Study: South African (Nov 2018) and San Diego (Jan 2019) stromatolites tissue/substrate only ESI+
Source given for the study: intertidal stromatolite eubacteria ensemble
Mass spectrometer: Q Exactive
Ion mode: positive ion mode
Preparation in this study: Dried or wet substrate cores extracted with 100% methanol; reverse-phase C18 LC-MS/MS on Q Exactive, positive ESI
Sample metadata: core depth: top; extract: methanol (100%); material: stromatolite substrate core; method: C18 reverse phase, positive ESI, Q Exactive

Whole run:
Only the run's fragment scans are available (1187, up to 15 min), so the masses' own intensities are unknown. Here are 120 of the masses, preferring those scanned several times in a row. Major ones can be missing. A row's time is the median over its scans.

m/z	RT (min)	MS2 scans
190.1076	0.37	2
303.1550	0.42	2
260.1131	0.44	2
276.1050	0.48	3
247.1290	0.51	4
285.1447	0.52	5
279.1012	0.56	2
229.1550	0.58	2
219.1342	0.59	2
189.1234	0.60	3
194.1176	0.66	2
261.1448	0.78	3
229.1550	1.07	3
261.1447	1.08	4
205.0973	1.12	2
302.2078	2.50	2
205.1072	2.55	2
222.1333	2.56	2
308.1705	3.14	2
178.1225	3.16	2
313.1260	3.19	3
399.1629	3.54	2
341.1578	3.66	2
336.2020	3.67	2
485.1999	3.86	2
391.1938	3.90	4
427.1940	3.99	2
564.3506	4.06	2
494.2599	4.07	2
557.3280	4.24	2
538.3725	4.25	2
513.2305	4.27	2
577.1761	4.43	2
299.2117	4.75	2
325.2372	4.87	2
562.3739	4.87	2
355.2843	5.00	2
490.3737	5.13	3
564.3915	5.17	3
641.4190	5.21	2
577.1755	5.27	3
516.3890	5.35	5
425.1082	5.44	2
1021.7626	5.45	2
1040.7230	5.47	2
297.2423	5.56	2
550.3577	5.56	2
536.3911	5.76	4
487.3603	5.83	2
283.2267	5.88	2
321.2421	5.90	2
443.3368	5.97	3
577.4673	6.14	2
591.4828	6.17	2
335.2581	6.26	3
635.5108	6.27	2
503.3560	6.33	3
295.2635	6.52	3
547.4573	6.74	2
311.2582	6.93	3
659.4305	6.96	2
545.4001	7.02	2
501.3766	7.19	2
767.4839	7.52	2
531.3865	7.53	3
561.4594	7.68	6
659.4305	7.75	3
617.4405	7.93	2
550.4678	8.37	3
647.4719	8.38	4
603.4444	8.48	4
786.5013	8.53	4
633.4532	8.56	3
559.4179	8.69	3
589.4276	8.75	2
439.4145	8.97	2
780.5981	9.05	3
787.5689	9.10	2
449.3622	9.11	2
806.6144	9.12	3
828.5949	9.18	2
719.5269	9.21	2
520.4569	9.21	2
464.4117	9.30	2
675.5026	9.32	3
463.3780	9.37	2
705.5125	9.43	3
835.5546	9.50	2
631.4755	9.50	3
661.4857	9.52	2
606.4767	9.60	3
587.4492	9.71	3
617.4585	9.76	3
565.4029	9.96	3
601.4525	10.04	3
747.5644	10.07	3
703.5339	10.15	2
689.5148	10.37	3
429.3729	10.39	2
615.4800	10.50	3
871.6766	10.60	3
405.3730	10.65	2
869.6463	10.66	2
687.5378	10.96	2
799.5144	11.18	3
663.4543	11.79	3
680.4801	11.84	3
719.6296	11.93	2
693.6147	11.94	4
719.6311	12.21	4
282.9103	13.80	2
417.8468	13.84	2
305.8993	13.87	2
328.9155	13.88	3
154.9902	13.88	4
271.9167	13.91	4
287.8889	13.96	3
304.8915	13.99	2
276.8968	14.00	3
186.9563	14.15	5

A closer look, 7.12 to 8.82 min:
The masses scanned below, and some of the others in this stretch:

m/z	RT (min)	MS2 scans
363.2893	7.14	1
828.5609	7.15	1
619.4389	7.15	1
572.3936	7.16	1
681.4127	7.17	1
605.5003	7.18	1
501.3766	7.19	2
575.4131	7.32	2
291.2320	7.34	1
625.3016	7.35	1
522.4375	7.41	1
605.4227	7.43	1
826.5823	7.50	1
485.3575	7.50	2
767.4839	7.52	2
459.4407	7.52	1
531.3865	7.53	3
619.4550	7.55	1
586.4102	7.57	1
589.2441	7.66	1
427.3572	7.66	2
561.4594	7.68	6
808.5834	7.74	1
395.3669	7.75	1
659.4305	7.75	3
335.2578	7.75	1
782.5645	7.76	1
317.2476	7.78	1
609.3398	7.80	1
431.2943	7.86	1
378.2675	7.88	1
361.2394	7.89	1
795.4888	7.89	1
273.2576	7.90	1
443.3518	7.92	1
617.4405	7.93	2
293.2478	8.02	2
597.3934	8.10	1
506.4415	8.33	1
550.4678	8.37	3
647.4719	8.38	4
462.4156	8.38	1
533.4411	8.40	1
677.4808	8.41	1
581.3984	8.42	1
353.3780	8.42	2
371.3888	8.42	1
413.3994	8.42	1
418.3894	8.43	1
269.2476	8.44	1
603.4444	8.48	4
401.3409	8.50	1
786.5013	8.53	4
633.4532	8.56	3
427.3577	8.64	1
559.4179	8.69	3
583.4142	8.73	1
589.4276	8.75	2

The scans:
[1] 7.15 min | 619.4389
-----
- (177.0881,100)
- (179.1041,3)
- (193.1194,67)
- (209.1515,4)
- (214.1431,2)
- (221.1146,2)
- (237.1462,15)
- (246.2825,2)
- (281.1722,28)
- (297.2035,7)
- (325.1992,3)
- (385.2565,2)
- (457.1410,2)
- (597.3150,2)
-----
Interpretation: Ranked ion formulas (unconfirmed): C31H64NaO10+ 0.34. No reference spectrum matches.

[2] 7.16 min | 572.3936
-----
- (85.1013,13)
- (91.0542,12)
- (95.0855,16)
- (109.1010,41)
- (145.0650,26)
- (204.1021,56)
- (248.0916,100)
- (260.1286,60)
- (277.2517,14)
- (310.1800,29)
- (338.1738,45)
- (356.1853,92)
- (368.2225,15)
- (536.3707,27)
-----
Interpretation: Level 4: C34H54NO6+.
Peak assignments:
- 368.2225 C23H30NO3+
- 356.1853 C21H26NO4+
- 338.1738 C18H26O6+•
- 310.1800 C20H24NO2+
- 277.2517 C19H33O+
- 260.1286 C15H18NO3+
- 248.0916 C13H14NO4+
- 204.1021 C12H14NO2+
- 145.0650 C10H9O+
- 109.1010 C8H13+
- 95.0855 C7H11+
- 91.0542 C7H7+
- 85.1013 C6H13+

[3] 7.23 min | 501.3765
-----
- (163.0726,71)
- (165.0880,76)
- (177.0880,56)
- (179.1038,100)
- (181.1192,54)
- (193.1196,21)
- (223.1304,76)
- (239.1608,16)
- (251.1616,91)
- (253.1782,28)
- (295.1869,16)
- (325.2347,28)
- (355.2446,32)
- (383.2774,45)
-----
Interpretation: Ranked ion formulas (unconfirmed): C26H54NaO7+ 0.21. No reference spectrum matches.

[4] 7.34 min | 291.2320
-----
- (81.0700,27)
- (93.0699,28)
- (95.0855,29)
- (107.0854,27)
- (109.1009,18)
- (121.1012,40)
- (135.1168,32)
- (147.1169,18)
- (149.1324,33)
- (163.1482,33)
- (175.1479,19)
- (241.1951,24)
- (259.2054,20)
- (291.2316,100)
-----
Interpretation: Ion formula C19H31O2+; adduct and structure open. Estimated probability 1.00.
Peak assignments:
- 291.2316 C19H31O2+ precursor
- 259.2054 C18H27O+ (CH4O lost)
- 241.1951 C18H25+
- 175.1479 C13H19+
- 163.1482 C12H19+
- 149.1324 C11H17+
- 147.1169 C11H15+
- 135.1168 C10H15+
- 121.1012 C9H13+
- 109.1009 C8H13+
- 107.0854 C8H11+
- 95.0855 C7H11+
- 93.0699 C7H9+
- 81.0700 C6H9+

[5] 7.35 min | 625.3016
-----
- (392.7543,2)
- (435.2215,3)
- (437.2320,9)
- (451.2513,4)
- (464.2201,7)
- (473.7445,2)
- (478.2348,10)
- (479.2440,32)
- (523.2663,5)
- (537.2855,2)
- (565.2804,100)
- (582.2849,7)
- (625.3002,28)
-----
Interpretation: Likely formula C36H40N4O6 ([M+H]+, ion C36H41N4O6+). Estimated probability 0.79. Class: Tetrapyrroles and derivatives.
Peak assignments:
- 625.3002 C36H41N4O6+ precursor
- 565.2804 C34H37N4O4+ (C2H4O2 lost)
- 479.2440 C30H31N4O2+

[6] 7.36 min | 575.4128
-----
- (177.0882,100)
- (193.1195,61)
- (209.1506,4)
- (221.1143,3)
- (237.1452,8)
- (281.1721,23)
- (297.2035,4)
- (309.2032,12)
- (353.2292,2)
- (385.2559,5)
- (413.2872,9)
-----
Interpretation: No confident formula. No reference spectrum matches.

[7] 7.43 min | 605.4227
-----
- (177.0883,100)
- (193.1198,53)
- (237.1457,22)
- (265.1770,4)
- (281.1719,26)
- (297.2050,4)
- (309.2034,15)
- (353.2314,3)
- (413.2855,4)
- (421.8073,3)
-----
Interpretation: Ranked ion formulas (unconfirmed): C30H62NaO10+ 0.15. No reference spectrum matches.

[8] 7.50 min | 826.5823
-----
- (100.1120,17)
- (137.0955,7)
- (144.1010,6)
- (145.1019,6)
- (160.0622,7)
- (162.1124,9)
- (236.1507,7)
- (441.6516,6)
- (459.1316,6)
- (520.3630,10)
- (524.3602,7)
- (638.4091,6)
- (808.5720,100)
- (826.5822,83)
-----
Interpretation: Precursor loses H2O to 808.5720. By mass alone: 162.1124 C7H16NO3+, 100.1120 C6H14N+. No confident formula. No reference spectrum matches.

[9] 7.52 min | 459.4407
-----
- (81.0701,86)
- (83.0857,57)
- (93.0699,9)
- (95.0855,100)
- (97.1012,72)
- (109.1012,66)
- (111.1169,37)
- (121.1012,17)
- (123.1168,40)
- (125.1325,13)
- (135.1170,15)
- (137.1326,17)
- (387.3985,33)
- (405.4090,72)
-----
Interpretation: [M+H]+ of C28H58O4; a weak lead is octacosane-1,3,25,27-tetrol, CC(O)CC(O)CCCCCCCCCCCCCCCCCCCCCC(O)CCO or something close to it. Estimated probability 0.51. Class: Fatty Acyls.
Peak assignments:
- 405.4090 C28H53O+ (3 H2O lost)
- 387.3985 C28H51+
- 137.1326 C10H17+
- 135.1170 C10H15+
- 125.1325 C9H17+
- 123.1168 C9H15+
- 121.1012 C9H13+
- 111.1169 C8H15+
- 109.1012 C8H13+
- 97.1012 C7H13+
- 95.0855 C7H11+
- 93.0699 C7H9+
- 83.0857 C6H11+
- 81.0701 C6H9+
Ranked candidates for C28H58O4 [M+H]+:
- 0.29 octacosane-1,3,25,27-tetrol, CC(O)CC(O)CCCCCCCCCCCCCCCCCCCCCC(O)CCO
- 0.03 OCCCC(O)CCCCCCCCCCCCCCCCCCCCCC(O)CCO (in silico)
- 0.68 not listed

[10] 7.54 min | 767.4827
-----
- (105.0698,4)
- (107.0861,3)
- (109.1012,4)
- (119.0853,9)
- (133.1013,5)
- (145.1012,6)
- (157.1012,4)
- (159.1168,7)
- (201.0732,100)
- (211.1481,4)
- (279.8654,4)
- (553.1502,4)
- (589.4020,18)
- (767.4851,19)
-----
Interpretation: Likely formula C47H68O7 ([M+Na]+, ion C47H68NaO7+). Estimated probability 0.91. Class: Prenol lipids.
Peak assignments:
- 767.4851 C47H68NaO7+ precursor
- 589.4020 C40H54NaO2+
- 201.0732 C7H14NaO5+
- 159.1168 C12H15+
- 145.1012 C11H13+
- 133.1013 C10H13+
- 119.0853 C9H11+

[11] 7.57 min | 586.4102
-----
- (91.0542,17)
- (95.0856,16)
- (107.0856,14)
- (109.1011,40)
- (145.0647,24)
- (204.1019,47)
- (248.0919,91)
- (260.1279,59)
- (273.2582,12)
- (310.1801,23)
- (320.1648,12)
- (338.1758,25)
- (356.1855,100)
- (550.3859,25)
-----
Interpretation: Ion formula probably C35H56NO6+. Estimated probability 0.83.
Peak assignments:
- 356.1855 C21H26NO4+
- 320.1648 C21H22NO2+
- 310.1801 C20H24NO2+
- 273.2582 C20H33+
- 260.1279 C15H18NO3+
- 248.0919 C13H14NO4+
- 204.1019 C12H14NO2+
- 145.0647 C10H9O+
- 109.1011 C8H13+
- 107.0856 C8H11+
- 95.0856 C7H11+
- 91.0542 C7H7+

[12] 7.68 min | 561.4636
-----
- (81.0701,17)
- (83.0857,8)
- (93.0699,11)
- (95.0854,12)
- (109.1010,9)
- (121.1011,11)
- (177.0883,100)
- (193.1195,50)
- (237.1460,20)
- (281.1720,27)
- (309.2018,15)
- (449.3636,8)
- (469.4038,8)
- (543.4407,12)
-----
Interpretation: By mass alone: 121.1011 C9H13+, 109.1010 C8H13+, 95.0854 C7H11+, 93.0699 C7H9+, 83.0857 C6H11+, 81.0701 C6H9+. No confident formula. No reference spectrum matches.

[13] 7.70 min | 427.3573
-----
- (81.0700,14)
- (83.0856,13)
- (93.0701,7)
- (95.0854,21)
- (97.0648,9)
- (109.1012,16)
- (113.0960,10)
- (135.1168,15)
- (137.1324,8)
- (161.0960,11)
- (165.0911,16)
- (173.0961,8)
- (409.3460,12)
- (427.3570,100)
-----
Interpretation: Ion formula C29H47O2+; adduct and structure open. Estimated probability 1.00. Class: Steroids and steroid derivatives.
Peak assignments:
- 427.3570 C29H47O2+ precursor
- 409.3460 C29H45O+ (H2O lost)
- 173.0961 C12H13O+
- 165.0911 C10H13O2+
- 161.0960 C11H13O+
- 137.1324 C10H17+
- 135.1168 C10H15+
- 113.0960 C7H13O+
- 109.1012 C8H13+
- 97.0648 C6H9O+
- 95.0854 C7H11+
- 93.0701 C7H9+
- 83.0856 C6H11+
- 81.0700 C6H9+

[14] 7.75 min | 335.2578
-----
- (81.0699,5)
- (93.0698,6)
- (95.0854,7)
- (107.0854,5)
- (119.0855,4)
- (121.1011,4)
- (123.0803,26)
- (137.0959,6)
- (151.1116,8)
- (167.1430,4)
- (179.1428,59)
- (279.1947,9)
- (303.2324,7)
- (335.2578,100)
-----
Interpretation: Ion formula C21H35O3+; adduct and structure open. Estimated probability 1.00.
Peak assignments:
- 335.2578 C21H35O3+ precursor
- 303.2324 C20H31O2+ (CH4O lost)
- 279.1947 C17H27O3+ (C4H8 lost)
- 179.1428 C12H19O+
- 167.1430 C11H19O+
- 151.1116 C10H15O+
- 137.0959 C9H13O+
- 123.0803 C8H11O+
- 121.1011 C9H13+
- 119.0855 C9H11+
- 107.0854 C8H11+
- 95.0854 C7H11+
- 93.0698 C7H9+
- 81.0699 C6H9+

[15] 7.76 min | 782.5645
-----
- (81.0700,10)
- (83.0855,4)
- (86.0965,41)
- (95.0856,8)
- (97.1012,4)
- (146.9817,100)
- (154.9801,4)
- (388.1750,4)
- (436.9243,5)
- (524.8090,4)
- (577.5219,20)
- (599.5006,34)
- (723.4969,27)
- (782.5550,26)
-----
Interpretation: Likely the lipid PC 34:1 (C42H82NO8P, [M+Na]+). Estimated probability 0.76.
Peak assignments:
- 577.5219 C40H67NO+•
- 146.9817 C2H5NaO4P+
- 97.1012 C7H13+
- 95.0856 C7H11+
- 86.0965 C5H12N+
- 83.0855 C6H11+
- 81.0700 C6H9+

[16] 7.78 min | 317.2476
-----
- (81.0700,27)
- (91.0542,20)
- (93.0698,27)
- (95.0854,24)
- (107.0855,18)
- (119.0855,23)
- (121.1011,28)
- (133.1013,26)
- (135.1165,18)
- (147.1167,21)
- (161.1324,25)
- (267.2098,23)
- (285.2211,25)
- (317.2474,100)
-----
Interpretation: Ion formula C21H33O2+; adduct and structure open. Estimated probability 1.00.
Peak assignments:
- 317.2474 C21H33O2+ precursor
- 285.2211 C20H29O+ (CH4O lost)
- 267.2098 C20H27+
- 161.1324 C12H17+
- 147.1167 C11H15+
- 135.1165 C10H15+
- 133.1013 C10H13+
- 121.1011 C9H13+
- 119.0855 C9H11+
- 107.0855 C8H11+
- 95.0854 C7H11+
- 93.0698 C7H9+
- 91.0542 C7H7+
- 81.0700 C6H9+

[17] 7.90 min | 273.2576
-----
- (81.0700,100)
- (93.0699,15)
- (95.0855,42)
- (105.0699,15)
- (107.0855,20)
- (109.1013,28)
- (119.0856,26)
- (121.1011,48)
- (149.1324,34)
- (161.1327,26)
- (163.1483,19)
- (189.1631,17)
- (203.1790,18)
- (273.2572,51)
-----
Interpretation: Ion formula C20H33+; adduct and structure open. Estimated probability 1.00.
Peak assignments:
- 273.2572 C20H33+ precursor
- 203.1790 C15H23+ (C5H10 lost)
- 189.1631 C14H21+ (C6H12 lost)
- 163.1483 C12H19+
- 161.1327 C12H17+
- 149.1324 C11H17+
- 121.1011 C9H13+
- 119.0856 C9H11+
- 109.1013 C8H13+
- 107.0855 C8H11+
- 105.0699 C8H9+
- 95.0855 C7H11+
- 93.0699 C7H9+
- 81.0700 C6H9+

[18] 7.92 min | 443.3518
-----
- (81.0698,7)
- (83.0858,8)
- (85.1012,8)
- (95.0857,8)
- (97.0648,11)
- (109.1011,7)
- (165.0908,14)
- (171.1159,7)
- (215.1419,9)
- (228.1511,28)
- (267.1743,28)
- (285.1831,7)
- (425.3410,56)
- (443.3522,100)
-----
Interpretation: Ion formula C29H47O3+; adduct and structure open. Estimated probability 0.99.
Peak assignments:
- 443.3522 C29H47O3+ precursor
- 425.3410 C29H45O2+ (H2O lost)
- 228.1511 C16H20O+•
- 171.1159 C13H15+
- 165.0908 C10H13O2+
- 109.1011 C8H13+
- 97.0648 C6H9O+
- 95.0857 C7H11+
- 85.1012 C6H13+
- 83.0858 C6H11+
- 81.0698 C6H9+

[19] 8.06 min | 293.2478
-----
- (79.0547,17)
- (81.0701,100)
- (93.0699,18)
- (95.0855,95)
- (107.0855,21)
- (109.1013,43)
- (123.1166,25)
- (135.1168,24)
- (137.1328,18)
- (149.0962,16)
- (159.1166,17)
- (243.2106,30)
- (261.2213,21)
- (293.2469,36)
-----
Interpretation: Likely formula C19H32O2 ([M+H]+, ion C19H33O2+). Estimated probability 0.93. Class: Fatty Acyls.
Peak assignments:
- 293.2469 C19H33O2+ precursor
- 261.2213 C18H29O+ (CH4O lost)
- 243.2106 C18H27+
- 159.1166 C12H15+
- 149.0962 C10H13O+
- 137.1328 C10H17+
- 135.1168 C10H15+
- 123.1166 C9H15+
- 109.1013 C8H13+
- 107.0855 C8H11+
- 95.0855 C7H11+
- 93.0699 C7H9+
- 81.0701 C6H9+
- 79.0547 C6H7+

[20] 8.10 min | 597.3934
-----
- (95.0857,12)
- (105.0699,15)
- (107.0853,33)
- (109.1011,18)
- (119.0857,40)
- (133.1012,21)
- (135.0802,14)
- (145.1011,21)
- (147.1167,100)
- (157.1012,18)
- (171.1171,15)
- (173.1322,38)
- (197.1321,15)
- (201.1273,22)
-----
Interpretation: Ion formula C40H53O4+; adduct and structure open. Estimated probability 1.00. Class: Prenol lipids.
Peak assignments:
- 201.1273 C14H17O+
- 197.1321 C15H17+
- 173.1322 C13H17+
- 171.1171 C13H15+
- 157.1012 C12H13+
- 147.1167 C11H15+
- 145.1011 C11H13+
- 135.0802 C9H11O+
- 133.1012 C10H13+
- 119.0857 C9H11+
- 109.1011 C8H13+
- 107.0853 C8H11+
- 105.0699 C8H9+
- 95.0857 C7H11+

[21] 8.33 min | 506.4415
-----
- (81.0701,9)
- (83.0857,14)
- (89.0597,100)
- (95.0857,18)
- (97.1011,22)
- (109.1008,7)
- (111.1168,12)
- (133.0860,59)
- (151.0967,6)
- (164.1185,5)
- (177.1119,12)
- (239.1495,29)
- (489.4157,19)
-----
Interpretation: Likely formula C28H56O6 ([M+NH4]+, ion C28H60NO6+). Estimated probability 0.98. Class: Organooxygen compounds.
Peak assignments:
- 489.4157 C28H57O6+ (NH3 lost)
- 239.1495 C10H23O6+
- 151.0967 C6H15O4+
- 111.1168 C8H15+
- 109.1008 C8H13+
- 97.1011 C7H13+
- 95.0857 C7H11+
- 83.0857 C6H11+
- 81.0701 C6H9+
Ranked candidates for C28H56O6 [M+NH4]+:
- 0.49 CCCCCCCCC=CCCCCCCCCOCCOCCOCCOCCOCCO
- 0.51 not listed

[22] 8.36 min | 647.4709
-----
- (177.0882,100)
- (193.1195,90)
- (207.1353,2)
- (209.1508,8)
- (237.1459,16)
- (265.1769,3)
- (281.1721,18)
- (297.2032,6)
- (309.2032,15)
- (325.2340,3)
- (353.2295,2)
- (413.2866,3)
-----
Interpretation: Ranked ion formulas (unconfirmed): C33H68NaO10+ 0.24. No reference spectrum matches.

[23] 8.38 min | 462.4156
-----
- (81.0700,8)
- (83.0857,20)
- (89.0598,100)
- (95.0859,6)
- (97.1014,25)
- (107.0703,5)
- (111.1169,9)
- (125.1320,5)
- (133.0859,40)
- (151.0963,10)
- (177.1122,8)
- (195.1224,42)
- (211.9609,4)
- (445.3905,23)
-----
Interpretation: [M+NH4]+ of C26H52O5; a weak lead is 2-[2-[2-(2-octadec-9-enoxyethoxy)ethoxy]ethoxy]ethanol, CCCCCCCCC=CCCCCCCCCOCCOCCOCCOCCO or something close to it. Estimated probability 0.63. Class: Organooxygen compounds.
Peak assignments:
- 445.3905 C26H53O5+ (NH3 lost)
- 195.1224 C8H19O5+
- 151.0963 C6H15O4+
- 125.1320 C9H17+
- 111.1169 C8H15+
- 107.0703 C4H11O3+
- 97.1014 C7H13+
- 95.0859 C7H11+
- 83.0857 C6H11+
- 81.0700 C6H9+

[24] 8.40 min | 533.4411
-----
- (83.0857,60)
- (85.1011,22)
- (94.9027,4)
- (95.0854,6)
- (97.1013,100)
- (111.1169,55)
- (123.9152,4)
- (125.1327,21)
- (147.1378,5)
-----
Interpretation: Ion formula probably C30H61O7+. This scan alone may not settle the call. Estimated probability 0.74.
Peak assignments:
- 147.1378 C8H19O2+
- 125.1327 C9H17+
- 111.1169 C8H15+
- 97.1013 C7H13+
- 95.0854 C7H11+
- 85.1011 C6H13+
- 83.0857 C6H11+

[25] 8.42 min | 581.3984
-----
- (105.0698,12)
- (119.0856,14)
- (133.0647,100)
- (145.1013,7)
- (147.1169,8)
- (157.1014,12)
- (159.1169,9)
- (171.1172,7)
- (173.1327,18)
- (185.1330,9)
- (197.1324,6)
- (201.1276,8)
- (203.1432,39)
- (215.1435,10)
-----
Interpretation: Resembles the [M+H]+ spectrum of Canthaxanthin (Euglenanone) (CC(C=CC=C(C)C=CC1=C(C)C(=O)CCC1(C)C)=CC=CC=C(C)C=CC=C(C)C=CC1=C(C)C(=O)CCC1(C)C, m/z 565.4040); the precursor differs by +O. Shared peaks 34, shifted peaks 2. That gives C40H52O3 ([M+H]+). Reads as an extra oxygen (hydroxylated or oxidized form). The formula is firmer than the structure.
Peak assignments:
- 215.1435 C15H19O+
- 203.1432 C14H19O+
- 201.1276 C14H17O+
- 197.1324 C15H17+
- 185.1330 C14H17+
- 173.1327 C13H17+
- 171.1172 C13H15+
- 159.1169 C12H15+
- 157.1014 C12H13+
- 147.1169 C11H15+
- 145.1013 C11H13+
- 133.0647 C9H9O+
- 119.0856 C9H11+
- 105.0698 C8H9+

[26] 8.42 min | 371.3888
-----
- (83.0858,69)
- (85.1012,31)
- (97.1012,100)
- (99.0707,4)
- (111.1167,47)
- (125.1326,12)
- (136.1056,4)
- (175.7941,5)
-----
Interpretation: Likely formula C24H50O2 ([M+H]+, ion C24H51O2+). Estimated probability 0.93. Class: Fatty Acyls.
Peak assignments:
- 125.1326 C9H17+
- 111.1167 C8H15+
- 97.1012 C7H13+
- 85.1012 C6H13+
- 83.0858 C6H11+
Ranked candidates for C24H50O2 [M+H]+:
- 0.08 tetracosane-1,14-diol, CCCCCCCCCCC(O)CCCCCCCCCCCCCO
- 0.08 tetracosane-1,15-diol, CCCCCCCCCC(O)CCCCCCCCCCCCCCO
- 0.08 tetracosane-1,12-diol, CCCCCCCCCCCCC(O)CCCCCCCCCCCO
- 0.05 1,24-Tetracosanediol, OCCCCCCCCCCCCCCCCCCCCCCCCO
- 0.04 CCCCCCCCCCCC(O)CCCCCCCCCCCCO (in silico)
- 0.67 not listed

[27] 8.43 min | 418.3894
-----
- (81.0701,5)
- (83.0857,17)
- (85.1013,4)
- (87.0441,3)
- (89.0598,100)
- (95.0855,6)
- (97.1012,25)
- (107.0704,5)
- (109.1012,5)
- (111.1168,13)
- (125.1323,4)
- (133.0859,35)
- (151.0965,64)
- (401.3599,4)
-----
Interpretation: Likely formula C24H48O4 ([M+NH4]+, ion C24H52NO4+). Estimated probability 0.98. Class: Organooxygen compounds.
Peak assignments:
- 151.0965 C6H15O4+
- 111.1168 C8H15+
- 109.1012 C8H13+
- 107.0704 C4H11O3+
- 97.1012 C7H13+
- 95.0855 C7H11+
- 85.1013 C6H13+
- 83.0857 C6H11+
- 81.0701 C6H9+
Ranked candidates for C24H48O4 [M+NH4]+:
- 0.44 2-[2-[2-[(Z)-octadec-9-enoxy]ethoxy]ethoxy]ethanol, CCCCCCCCC=CCCCCCCCCOCCOCCOCCO
- 0.56 not listed

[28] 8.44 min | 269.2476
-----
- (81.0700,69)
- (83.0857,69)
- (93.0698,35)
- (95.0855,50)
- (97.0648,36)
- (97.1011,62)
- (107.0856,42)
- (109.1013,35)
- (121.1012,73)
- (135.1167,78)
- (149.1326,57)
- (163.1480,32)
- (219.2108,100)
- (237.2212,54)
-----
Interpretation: Ion formula C17H33O2+; adduct and structure open. Estimated probability 1.00.
Peak assignments:
- 237.2212 C16H29O+ (CH4O lost)
- 219.2108 C16H27+
- 135.1167 C10H15+
- 121.1012 C9H13+
- 109.1013 C8H13+
- 107.0856 C8H11+
- 97.1011 C7H13+
- 97.0648 C6H9O+
- 95.0855 C7H11+
- 93.0698 C7H9+
- 83.0857 C6H11+
- 81.0700 C6H9+
Ranked candidates for C17H34O3 [M+H-H2O]+:
- 0.07 methyl 7-hydroxyhexadecanoate, CCCCCCCCCC(O)CCCCCC(=O)OC
- 0.07 methyl 10-hydroxyhexadecanoate, CCCCCCC(O)CCCCCCCCC(=O)OC
- 0.06 methyl 8-hydroxyhexadecanoate, CCCCCCCCC(O)CCCCCCC(=O)OC
- 0.05 methyl 6-hydroxyhexadecanoate, CCCCCCCCCCC(O)CCCCC(=O)OC
- 0.03 methyl 9-hydroxyhexadecanoate, CCCCCCCC(O)CCCCCCCC(=O)OC
- 0.72 not listed

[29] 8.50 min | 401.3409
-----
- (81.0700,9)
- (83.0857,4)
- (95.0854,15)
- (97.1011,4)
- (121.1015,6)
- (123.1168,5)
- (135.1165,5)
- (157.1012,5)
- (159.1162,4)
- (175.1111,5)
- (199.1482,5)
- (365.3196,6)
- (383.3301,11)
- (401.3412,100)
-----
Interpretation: Ion formula C27H45O2+; adduct and structure open. Estimated probability 1.00.
Peak assignments:
- 401.3412 C27H45O2+ precursor
- 383.3301 C27H43O+ (H2O lost)
- 365.3196 C27H41+ (2 H2O lost)
- 199.1482 C15H19+
- 175.1111 C12H15O+
- 159.1162 C12H15+
- 157.1012 C12H13+
- 135.1165 C10H15+
- 123.1168 C9H15+
- 121.1015 C9H13+
- 97.1011 C7H13+
- 95.0854 C7H11+
- 83.0857 C6H11+
- 81.0700 C6H9+

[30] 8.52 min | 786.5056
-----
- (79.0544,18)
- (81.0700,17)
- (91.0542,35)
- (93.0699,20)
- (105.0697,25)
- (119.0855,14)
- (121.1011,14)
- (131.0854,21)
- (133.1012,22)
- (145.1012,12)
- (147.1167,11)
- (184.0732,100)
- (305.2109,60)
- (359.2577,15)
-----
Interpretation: The ion is best explained as C45H73NO8P+.
Peak assignments:
- 359.2577 C23H35O3+
- 305.2109 C19H29O3+
- 184.0732 C5H15NO4P+
- 147.1167 C11H15+
- 145.1012 C11H13+
- 133.1012 C10H13+
- 131.0854 C10H11+
- 121.1011 C9H13+
- 119.0855 C9H11+
- 105.0697 C8H9+
- 93.0699 C7H9+
- 91.0542 C7H7+
- 81.0700 C6H9+
- 79.0544 C6H7+

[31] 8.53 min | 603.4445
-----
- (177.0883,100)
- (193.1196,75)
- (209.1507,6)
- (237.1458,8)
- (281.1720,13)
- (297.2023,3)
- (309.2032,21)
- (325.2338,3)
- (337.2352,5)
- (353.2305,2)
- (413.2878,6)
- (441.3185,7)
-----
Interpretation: No confident formula. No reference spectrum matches.

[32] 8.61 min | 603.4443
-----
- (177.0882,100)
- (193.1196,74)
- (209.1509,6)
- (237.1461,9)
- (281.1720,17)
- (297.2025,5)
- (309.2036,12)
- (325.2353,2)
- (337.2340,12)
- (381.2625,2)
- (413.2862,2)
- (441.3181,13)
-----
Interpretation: No confident formula. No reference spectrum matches.

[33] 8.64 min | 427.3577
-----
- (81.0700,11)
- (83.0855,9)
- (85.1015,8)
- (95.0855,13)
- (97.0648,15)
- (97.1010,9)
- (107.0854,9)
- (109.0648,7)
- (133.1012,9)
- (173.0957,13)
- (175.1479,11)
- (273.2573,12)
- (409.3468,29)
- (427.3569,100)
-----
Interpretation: Ion formula C29H47O2+; adduct and structure open. Estimated probability 1.00. Class: Steroids and steroid derivatives.
Peak assignments:
- 427.3569 C29H47O2+ precursor
- 409.3468 C29H45O+ (H2O lost)
- 273.2573 C20H33+
- 175.1479 C13H19+
- 173.0957 C12H13O+
- 133.1012 C10H13+
- 109.0648 C7H9O+
- 107.0854 C8H11+
- 97.1010 C7H13+
- 97.0648 C6H9O+
- 95.0855 C7H11+
- 85.1015 C6H13+
- 83.0855 C6H11+
- 81.0700 C6H9+

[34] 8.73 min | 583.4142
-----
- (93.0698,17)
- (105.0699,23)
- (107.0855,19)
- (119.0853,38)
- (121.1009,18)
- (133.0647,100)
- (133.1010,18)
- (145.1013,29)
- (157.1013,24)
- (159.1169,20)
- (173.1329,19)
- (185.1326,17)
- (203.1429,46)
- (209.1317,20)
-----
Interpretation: [M+H]+ of C40H54O3; a weak lead is 4',4'-dihydroxyechinenone, CC(C=CC=C(C)C=CC1=C(C)C(=O)CCC1(C)C)=CC=CC=C(C)C=CC=C(C)C=CC1=C(C)C(O)(O)CCC1(C)C or something close to it. Estimated probability 0.51. Class: Prenol lipids.
Peak assignments:
- 209.1317 C16H17+
- 203.1429 C14H19O+
- 185.1326 C14H17+
- 173.1329 C13H17+
- 159.1169 C12H15+
- 157.1013 C12H13+
- 145.1013 C11H13+
- 133.1010 C10H13+
- 133.0647 C9H9O+
- 121.1009 C9H13+
- 119.0853 C9H11+
- 107.0855 C8H11+
- 105.0699 C8H9+
- 93.0698 C7H9+
Ranked candidates for C40H54O3 [M+H]+:
- 0.11 4',4'-dihydroxyechinenone, CC(C=CC=C(C)C=CC1=C(C)C(=O)CCC1(C)C)=CC=CC=C(C)C=CC=C(C)C=CC1=C(C)C(O)(O)CCC1(C)C
- 0.03 CC(C=CC=C(C)C=CC=C(C)C=CC(O)C(C)(C)O)=CC=CC=C(C)C=CC=C(C)C=CC1=C(C)C(=O)CCC1(C)C
- 0.86 not listed

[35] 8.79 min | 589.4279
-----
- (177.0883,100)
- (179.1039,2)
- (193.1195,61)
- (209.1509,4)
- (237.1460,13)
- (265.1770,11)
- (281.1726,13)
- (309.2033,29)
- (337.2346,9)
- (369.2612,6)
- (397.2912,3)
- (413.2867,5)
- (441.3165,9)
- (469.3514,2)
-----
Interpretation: No confident formula. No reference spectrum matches.

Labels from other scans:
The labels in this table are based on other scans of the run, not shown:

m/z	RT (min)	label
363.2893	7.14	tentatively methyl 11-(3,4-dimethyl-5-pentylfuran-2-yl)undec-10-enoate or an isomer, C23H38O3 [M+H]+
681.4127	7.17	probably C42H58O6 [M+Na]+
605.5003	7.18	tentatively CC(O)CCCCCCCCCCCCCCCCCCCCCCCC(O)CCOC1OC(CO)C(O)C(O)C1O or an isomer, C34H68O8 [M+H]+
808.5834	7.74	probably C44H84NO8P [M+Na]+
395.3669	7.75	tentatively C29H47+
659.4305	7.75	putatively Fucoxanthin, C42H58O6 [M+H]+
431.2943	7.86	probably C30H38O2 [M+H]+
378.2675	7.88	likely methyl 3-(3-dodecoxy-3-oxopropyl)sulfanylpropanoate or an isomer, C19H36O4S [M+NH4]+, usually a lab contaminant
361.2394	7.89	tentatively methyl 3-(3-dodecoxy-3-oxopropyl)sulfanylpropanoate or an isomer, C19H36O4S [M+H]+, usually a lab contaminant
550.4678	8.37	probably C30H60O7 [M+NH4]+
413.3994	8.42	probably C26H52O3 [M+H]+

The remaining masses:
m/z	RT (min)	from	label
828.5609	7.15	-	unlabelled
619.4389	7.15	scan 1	unlabelled
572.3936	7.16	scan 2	C34H54NO6+
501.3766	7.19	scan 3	unlabelled
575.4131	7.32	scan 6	unlabelled
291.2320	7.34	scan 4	C19H31O2+
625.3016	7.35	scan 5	probably C36H40N4O6 [M+H]+
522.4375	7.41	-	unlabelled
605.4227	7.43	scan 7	unlabelled
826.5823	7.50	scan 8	unlabelled
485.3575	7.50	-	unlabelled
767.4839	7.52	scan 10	probably C47H68O7 [M+Na]+
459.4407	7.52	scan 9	tentatively octacosane-1,3,25,27-tetrol or an isomer, C28H58O4 [M+H]+
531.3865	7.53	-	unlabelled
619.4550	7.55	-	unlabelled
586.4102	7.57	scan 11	tentatively C35H56NO6+
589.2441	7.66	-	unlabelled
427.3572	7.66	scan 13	C29H47O2+
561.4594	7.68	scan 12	unlabelled
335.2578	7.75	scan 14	C21H35O3+
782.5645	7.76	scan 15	likely PC 34:1, C42H82NO8P [M+Na]+
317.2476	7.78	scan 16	C21H33O2+
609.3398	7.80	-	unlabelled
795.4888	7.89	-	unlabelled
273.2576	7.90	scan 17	C20H33+
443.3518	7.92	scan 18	C29H47O3+
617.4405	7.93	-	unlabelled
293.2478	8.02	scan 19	probably C19H32O2 [M+H]+
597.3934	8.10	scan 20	C40H53O4+
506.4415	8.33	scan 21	probably C28H56O6 [M+NH4]+
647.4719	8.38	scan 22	unlabelled
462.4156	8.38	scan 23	tentatively 2-[2-[2-(2-octadec-9-enoxyethoxy)ethoxy]ethoxy]ethanol or an isomer, C26H52O5 [M+NH4]+, usually a lab contaminant
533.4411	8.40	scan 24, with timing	probably [M+H]+ of the molecule that gives 550.4678 (C30H60O7)
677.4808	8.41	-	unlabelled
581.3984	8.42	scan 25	probably C40H52O3 [M+H]+
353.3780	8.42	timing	probably [M+H-H2O]+ of the molecule that gives 371.3888 (C24H50O2)
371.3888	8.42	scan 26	probably C24H50O2 [M+H]+
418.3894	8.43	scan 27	probably C24H48O4 [M+NH4]+
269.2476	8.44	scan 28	C17H33O2+
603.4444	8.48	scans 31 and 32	unlabelled
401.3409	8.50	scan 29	C27H45O2+
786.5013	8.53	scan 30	C45H73NO8P+
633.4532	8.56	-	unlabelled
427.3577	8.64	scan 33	C29H47O2+
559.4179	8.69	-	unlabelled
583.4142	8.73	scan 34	tentatively 4',4'-dihydroxyechinenone or an isomer, C40H54O3 [M+H]+
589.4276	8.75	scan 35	unlabelled

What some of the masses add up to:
- At 8.37 min, 2 masses probably come from one molecule, C30H60O7: 550.4678 [M+NH4]+ and 533.4411 [M+H]+.
- At 8.42 min, 2 masses probably come from one molecule, C24H50O2: 371.3888 [M+H]+ and 353.3780 [M+H-H2O]+.